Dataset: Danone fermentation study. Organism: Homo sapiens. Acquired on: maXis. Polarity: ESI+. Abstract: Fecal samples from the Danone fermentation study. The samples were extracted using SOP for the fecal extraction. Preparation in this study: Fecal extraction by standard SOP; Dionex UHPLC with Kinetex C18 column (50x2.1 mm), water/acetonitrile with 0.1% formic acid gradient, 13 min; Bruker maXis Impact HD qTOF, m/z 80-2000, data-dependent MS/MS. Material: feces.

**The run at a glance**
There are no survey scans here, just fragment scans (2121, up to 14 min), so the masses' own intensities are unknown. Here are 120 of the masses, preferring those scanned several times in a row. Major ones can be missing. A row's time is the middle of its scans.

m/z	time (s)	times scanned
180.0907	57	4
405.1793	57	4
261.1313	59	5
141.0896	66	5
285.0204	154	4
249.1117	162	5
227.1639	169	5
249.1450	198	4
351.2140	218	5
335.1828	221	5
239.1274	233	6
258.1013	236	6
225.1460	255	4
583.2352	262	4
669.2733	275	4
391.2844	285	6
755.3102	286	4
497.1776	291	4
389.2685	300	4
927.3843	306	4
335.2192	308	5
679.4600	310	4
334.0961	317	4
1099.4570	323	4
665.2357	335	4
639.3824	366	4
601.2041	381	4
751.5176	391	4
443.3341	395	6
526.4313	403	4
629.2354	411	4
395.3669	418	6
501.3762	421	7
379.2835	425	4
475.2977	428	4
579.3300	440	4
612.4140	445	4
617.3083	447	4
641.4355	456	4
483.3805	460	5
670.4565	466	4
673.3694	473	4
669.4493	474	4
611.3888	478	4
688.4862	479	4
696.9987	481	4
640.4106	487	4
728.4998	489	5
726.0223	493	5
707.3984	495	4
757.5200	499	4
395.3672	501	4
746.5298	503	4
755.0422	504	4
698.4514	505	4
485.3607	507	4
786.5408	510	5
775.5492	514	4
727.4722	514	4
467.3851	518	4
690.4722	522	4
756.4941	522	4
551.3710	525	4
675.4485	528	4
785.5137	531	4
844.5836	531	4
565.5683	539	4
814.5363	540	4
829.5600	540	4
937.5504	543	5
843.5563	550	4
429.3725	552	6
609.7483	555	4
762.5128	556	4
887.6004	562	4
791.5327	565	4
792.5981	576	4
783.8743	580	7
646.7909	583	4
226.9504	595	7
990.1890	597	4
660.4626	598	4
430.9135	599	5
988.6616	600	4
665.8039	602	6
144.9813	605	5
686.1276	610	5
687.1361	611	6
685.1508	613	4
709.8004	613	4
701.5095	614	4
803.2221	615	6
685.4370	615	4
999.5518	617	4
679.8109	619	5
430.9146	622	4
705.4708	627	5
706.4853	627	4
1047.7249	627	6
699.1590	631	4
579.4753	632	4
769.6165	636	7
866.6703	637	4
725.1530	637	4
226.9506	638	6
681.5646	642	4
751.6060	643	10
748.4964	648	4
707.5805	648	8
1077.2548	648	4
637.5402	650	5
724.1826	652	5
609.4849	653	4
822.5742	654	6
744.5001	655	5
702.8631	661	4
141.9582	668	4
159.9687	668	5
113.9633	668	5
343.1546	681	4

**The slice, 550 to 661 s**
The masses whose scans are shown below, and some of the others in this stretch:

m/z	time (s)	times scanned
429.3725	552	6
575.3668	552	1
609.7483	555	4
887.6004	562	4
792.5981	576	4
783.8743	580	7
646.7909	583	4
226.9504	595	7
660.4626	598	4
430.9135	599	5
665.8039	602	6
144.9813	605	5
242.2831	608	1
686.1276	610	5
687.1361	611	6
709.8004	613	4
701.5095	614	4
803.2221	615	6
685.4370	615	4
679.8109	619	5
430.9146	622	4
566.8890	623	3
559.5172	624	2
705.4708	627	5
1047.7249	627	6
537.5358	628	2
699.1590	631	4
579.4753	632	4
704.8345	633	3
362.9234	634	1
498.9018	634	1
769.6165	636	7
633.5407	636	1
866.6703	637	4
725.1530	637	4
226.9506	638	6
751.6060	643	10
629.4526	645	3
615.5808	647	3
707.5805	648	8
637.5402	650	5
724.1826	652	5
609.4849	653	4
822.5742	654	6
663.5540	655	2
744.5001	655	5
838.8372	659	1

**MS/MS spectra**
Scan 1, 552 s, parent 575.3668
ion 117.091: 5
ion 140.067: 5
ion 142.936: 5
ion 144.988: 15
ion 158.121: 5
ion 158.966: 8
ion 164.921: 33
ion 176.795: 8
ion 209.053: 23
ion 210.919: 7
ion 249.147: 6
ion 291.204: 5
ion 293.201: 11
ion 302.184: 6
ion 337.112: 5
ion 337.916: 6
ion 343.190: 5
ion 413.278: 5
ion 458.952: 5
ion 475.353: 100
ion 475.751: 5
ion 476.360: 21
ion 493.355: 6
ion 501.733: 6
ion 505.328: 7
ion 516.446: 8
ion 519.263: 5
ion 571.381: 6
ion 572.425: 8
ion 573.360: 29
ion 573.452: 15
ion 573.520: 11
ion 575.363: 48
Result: Tentative composition C30H52N2NaO7+.
Annotated peaks: 117.091 C6H13O2+ | 140.067 C5H11NNaO2+ | 144.988 C3HN2O5+ | 209.053 C7H10N2NaO4+ | 291.204 C15H28N2NaO2+ | 293.201 C20H25N2+ | 413.278 C23H38N2NaO3+ | 475.353 C28H47N2O4+ | 505.328 C28H45N2O6+ | 575.363 precursor

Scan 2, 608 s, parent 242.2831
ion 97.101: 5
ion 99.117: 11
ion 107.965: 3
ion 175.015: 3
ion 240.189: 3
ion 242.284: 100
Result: Composition C16H36N+; not identified further.
Annotated peaks: 97.101 C7H13+ | 99.117 C7H15+ | 242.284 precursor

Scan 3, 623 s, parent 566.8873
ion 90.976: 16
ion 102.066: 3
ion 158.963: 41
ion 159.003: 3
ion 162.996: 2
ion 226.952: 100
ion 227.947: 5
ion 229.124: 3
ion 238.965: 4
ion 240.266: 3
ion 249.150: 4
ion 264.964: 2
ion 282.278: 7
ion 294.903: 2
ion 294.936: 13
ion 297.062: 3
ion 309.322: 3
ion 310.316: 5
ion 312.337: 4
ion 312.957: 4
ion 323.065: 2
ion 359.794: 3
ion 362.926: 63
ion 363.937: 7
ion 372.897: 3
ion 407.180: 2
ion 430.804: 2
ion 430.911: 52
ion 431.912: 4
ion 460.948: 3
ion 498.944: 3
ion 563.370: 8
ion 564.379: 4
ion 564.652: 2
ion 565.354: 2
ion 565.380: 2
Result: Likely salt cluster ion.

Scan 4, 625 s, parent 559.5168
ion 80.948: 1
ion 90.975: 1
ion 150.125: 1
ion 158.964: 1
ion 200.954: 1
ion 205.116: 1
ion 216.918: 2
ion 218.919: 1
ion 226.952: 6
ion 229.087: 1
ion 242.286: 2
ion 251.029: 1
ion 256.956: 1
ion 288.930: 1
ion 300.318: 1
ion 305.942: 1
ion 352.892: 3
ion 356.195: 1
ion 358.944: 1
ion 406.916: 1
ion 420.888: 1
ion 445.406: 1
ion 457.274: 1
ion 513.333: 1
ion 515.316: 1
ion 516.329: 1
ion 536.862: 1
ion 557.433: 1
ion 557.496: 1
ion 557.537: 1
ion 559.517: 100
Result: Tentative composition C34H68N2NaO2+. This ion alone may not settle the call.

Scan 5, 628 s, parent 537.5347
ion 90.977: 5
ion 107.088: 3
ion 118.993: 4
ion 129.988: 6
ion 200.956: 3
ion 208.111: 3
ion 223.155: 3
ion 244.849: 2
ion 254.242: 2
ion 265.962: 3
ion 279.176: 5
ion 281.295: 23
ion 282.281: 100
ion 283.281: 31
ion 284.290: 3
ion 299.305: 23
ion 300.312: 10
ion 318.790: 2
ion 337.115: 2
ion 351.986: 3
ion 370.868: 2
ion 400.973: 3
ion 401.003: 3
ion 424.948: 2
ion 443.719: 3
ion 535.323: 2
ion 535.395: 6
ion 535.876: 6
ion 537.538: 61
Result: Composition C34H69N2O2+; not identified further. This scan alone may not settle the call.

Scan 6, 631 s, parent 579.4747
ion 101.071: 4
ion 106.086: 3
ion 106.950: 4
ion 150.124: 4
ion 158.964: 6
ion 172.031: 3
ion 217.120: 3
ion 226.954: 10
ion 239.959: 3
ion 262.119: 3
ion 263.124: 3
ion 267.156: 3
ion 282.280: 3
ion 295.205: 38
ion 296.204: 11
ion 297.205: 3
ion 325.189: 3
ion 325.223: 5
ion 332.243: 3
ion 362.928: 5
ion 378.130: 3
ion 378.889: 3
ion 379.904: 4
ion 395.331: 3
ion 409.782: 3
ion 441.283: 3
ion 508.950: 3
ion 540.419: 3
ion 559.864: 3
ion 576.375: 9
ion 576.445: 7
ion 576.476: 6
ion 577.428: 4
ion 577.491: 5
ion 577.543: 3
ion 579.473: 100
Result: Small ions: 106.086 C4H12NO2+, 101.071 C4H9N2O+.

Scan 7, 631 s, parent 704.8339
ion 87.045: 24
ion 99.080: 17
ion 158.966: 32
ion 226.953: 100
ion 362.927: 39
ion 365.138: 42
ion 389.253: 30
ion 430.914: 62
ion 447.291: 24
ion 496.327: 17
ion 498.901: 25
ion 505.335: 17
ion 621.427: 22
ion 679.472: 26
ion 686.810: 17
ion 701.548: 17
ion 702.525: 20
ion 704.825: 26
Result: Small ions: 99.080 C6H11O+, 87.045 C4H7O2+.

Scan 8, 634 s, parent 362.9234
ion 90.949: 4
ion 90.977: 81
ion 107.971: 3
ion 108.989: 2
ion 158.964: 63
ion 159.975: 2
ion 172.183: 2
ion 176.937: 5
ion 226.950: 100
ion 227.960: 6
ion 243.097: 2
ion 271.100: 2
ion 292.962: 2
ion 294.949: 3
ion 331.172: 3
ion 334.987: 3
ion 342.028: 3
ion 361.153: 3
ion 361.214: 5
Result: Likely salt cluster ion.

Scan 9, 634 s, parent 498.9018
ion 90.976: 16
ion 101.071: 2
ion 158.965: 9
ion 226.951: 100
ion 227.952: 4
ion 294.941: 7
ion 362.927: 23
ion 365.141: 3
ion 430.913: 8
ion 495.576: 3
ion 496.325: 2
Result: Likely salt cluster ion.

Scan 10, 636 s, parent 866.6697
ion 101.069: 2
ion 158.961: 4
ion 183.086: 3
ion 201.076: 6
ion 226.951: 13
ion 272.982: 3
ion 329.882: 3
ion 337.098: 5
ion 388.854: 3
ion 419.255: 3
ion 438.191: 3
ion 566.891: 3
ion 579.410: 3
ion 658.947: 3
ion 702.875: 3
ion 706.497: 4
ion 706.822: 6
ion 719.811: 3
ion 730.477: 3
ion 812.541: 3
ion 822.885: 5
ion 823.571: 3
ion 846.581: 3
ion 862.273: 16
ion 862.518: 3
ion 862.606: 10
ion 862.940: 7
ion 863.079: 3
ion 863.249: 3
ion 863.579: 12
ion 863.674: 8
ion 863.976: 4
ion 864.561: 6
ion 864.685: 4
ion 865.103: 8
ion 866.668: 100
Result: Tentative composition C48H93NNaO10+. This ion alone may not settle the call.

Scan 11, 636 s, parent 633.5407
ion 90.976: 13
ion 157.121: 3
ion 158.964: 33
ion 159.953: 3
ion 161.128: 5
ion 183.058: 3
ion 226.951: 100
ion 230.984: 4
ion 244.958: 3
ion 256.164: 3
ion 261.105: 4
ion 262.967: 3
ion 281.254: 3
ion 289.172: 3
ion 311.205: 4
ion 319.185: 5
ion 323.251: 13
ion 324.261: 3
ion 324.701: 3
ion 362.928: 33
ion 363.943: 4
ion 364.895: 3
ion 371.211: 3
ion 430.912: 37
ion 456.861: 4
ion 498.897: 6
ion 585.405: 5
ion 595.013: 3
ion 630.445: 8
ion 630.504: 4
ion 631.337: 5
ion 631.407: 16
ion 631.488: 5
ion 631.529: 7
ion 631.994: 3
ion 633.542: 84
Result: Likely inorganic or metal-containing ion.

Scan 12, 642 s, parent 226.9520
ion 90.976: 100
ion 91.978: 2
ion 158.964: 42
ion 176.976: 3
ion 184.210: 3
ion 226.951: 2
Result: Likely salt cluster ion.

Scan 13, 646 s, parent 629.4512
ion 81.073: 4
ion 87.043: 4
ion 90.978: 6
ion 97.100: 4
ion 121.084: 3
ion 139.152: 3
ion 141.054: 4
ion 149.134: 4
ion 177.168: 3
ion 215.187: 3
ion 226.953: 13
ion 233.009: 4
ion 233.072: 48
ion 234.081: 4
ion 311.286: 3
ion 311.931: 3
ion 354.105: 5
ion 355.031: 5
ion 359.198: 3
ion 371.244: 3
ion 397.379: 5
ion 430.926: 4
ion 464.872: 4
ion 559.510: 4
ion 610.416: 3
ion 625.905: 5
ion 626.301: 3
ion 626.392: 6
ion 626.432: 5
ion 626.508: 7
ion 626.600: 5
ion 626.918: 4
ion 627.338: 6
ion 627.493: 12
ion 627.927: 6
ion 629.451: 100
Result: Tentative composition C37H61N2O6+. This scan alone may not settle the call.

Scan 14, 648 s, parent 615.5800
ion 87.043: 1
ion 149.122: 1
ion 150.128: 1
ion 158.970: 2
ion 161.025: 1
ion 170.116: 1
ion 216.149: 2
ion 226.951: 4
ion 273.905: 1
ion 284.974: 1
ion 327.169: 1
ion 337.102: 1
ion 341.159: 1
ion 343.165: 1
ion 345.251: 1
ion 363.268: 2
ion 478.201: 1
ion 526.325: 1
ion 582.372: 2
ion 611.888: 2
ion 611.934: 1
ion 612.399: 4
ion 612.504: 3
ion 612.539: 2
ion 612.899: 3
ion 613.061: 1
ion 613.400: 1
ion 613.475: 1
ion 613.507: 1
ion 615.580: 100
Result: Tentative composition C38H76N2NaO2+. This ion alone may not settle the call.

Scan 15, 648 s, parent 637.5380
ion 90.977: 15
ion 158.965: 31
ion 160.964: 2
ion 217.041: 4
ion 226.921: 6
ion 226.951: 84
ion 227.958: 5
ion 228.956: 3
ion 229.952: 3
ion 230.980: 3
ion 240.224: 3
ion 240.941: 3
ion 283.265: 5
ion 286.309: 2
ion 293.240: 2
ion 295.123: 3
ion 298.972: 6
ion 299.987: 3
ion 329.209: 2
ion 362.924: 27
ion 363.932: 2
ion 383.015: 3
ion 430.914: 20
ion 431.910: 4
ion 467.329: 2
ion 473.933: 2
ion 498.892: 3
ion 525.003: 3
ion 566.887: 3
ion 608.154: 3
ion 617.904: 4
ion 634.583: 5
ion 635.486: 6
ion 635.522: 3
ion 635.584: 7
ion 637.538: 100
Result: Likely inorganic or metal-containing ion.

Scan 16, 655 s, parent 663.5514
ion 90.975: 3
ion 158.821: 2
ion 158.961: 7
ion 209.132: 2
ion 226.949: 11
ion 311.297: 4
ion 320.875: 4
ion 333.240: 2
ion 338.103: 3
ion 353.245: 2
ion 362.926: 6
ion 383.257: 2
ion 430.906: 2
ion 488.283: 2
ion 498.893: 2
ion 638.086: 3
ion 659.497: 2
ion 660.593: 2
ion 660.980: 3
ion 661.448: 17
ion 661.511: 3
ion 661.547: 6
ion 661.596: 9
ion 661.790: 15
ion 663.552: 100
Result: Likely inorganic or metal-containing ion.

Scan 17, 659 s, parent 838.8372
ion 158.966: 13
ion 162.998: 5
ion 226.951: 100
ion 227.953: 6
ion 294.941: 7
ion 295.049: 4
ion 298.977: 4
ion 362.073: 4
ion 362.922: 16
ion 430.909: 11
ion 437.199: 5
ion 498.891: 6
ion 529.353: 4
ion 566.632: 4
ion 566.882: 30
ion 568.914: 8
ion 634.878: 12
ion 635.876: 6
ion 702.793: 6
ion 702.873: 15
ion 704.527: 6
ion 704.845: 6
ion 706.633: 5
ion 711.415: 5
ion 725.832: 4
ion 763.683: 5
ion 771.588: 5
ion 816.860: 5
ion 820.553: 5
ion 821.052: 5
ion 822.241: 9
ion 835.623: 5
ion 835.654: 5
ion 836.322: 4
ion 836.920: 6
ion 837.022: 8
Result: Likely salt cluster ion.

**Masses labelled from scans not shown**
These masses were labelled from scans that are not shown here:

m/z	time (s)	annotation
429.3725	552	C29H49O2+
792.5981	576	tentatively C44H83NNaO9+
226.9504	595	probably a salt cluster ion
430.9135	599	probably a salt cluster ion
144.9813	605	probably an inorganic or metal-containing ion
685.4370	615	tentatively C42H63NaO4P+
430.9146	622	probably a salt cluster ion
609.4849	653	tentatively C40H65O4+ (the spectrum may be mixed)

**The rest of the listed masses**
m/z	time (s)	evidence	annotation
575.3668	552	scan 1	tentatively C30H52N2NaO7+
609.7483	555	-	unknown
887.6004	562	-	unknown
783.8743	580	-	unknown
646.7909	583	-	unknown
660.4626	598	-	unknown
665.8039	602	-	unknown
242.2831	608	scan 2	C16H36N+
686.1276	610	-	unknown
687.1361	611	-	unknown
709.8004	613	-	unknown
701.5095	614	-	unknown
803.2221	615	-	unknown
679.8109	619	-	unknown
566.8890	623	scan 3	probably a salt cluster ion
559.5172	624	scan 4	tentatively C34H68N2NaO2+
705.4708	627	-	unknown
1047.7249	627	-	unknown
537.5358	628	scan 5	probably C34H69N2O2+
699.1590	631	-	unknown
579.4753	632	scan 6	unknown
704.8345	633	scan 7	unknown
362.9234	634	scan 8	probably a salt cluster ion
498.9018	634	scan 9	probably a salt cluster ion
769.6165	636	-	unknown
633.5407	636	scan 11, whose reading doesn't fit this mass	unknown
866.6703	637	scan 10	tentatively C48H93NNaO10+
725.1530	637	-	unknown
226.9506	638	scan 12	probably a salt cluster ion
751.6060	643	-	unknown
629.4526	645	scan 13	tentatively C37H61N2O6+
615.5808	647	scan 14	tentatively C38H76N2NaO2+
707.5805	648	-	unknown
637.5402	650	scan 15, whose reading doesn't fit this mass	unknown
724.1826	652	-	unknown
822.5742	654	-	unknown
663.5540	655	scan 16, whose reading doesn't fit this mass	unknown
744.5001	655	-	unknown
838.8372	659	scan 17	probably a salt cluster ion